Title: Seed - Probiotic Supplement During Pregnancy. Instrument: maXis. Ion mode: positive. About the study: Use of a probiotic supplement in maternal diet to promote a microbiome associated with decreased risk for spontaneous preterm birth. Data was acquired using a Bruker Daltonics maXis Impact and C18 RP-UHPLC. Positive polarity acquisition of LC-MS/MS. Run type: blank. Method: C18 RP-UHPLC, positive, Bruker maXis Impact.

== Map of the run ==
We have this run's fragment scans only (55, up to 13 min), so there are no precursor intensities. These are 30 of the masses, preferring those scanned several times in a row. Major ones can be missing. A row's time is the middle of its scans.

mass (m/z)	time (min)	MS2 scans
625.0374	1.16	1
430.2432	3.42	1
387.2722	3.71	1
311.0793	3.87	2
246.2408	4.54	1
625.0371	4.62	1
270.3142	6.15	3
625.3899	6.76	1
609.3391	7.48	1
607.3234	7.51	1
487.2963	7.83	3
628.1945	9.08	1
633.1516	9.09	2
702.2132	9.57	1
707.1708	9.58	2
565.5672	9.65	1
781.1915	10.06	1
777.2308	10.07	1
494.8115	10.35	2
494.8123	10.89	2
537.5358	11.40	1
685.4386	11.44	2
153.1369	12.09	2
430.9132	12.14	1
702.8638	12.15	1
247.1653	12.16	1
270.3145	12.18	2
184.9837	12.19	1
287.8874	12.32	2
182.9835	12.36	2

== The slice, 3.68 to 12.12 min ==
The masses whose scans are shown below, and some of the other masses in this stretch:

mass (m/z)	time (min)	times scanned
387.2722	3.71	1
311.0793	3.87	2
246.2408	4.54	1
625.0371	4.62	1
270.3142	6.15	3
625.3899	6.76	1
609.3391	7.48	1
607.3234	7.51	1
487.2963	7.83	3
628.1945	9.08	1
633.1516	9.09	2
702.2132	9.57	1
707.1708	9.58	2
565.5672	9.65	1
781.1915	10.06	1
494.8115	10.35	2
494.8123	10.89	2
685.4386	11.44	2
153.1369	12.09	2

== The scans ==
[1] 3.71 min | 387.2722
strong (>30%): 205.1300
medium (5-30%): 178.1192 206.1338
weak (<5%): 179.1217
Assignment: Composition C20H36N4NaO2+; not identified further.
Fragment ions: 205.1300 C10H18N2NaO+

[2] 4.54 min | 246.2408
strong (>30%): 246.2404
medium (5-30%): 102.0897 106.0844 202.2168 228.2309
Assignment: Composition C14H32NO2+; not identified further.
Possible structures (probability): Myristic acid, CCCCCCCCCCCCCC(=O)O as [M+NH4]+ 0.22; 2-[decyl(2-hydroxyethyl)amino]ethanol, CCCCCCCCCCN(CCO)CCO as [M+H]+ 0.09; not listed 0.69
Fragment ions: 246.2404 C14H32NO2+ precursor; 228.2309 C14H30NO+; 202.2168 C12H28NO+; 102.0897 C5H12NO+

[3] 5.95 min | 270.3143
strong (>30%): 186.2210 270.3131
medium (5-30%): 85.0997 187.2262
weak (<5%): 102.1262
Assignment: Composition C18H40N+; not identified further. Class: Organonitrogen compounds.
Fragment ions: 270.3131 C18H40N+ precursor; 186.2210 C12H28N+; 102.1262 C6H16N+; 85.0997 C6H13+

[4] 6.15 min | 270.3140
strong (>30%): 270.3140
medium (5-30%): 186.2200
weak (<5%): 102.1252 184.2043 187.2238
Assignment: Composition C18H40N+; not identified further. Class: Organonitrogen compounds.
Fragment ions: 270.3140 C18H40N+ precursor; 186.2200 C12H28N+; 184.2043 C12H26N+

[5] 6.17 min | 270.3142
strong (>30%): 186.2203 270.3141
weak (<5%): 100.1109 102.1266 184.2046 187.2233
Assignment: Composition C18H40N+; not identified further. Class: Organonitrogen compounds.
Fragment ions: 270.3141 C18H40N+ precursor; 186.2203 C12H28N+; 184.2046 C12H26N+; 102.1266 C6H16N+

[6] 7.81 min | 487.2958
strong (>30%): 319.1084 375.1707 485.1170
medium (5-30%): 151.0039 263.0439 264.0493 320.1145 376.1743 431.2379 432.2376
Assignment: Tentatively CC(C)(C)c1cc2c(c(C(C)(C)C)c1)OP(=O)(O)Oc1c(cc(C(C)(C)C)cc1C(C)(C)C)C2 (C29H43O4P, [M+H]+). Class: Organic phosphoric acids and derivatives.
Possible structures for C29H43O4P [M+H]+ (probability): CC(C)(C)c1cc2c(c(C(C)(C)C)c1)OP(=O)(O)Oc1c(cc(C(C)(C)C)cc1C(C)(C)C)C2 0.58; not listed 0.42
Fragment ions: 431.2379 C25H36O4P+; 375.1707 C21H28O4P+; 319.1084 C17H20O4P+

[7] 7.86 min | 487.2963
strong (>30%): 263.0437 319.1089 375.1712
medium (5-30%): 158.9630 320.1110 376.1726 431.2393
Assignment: Tentatively CC(C)(C)c1cc2c(c(C(C)(C)C)c1)OP(=O)(O)Oc1c(cc(C(C)(C)C)cc1C(C)(C)C)C2 (C29H43O4P, [M+H]+). A better scan would help confirm this.
Possible structures for C29H43O4P [M+H]+ (probability): CC(C)(C)c1cc2c(c(C(C)(C)C)c1)OP(=O)(O)Oc1c(cc(C(C)(C)C)cc1C(C)(C)C)C2 0.53; not listed 0.47
Fragment ions: 431.2393 C25H36O4P+; 375.1712 C21H28O4P+; 319.1089 C17H20O4P+

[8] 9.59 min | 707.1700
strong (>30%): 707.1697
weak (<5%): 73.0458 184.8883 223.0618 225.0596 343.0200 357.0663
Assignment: Reads as siloxane background ion. A better scan would help confirm this.

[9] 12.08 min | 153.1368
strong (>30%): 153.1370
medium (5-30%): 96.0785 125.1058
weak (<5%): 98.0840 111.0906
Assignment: Composition C9H17N2+; not identified further. Class: Azepanes.
Fragment ions: 153.1370 C9H17N2+ precursor; 125.1058 C7H13N2+; 111.0906 C6H11N2+

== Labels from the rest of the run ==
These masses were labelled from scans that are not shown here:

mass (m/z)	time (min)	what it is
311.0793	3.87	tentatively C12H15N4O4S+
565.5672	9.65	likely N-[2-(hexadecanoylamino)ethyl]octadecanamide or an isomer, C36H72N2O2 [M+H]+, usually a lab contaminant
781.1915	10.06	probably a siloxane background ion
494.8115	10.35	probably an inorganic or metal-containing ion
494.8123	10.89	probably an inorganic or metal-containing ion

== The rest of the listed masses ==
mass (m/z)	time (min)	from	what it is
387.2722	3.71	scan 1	C20H36N4NaO2+
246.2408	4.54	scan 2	C14H32NO2+
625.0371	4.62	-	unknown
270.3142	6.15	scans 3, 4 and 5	C18H40N+
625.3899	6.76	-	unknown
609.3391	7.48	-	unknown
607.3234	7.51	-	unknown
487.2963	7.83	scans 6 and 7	tentatively CC(C)(C)c1cc2c(c(C(C)(C)C)c1)OP(=O)(O)Oc1c(cc(C(C)(C)C)cc1C(C)(C)C)C2, C29H43O4P [M+H]+, usually a lab contaminant
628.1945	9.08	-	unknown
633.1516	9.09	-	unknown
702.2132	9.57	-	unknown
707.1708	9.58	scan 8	probably a siloxane background ion
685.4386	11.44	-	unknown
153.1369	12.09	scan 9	C9H17N2+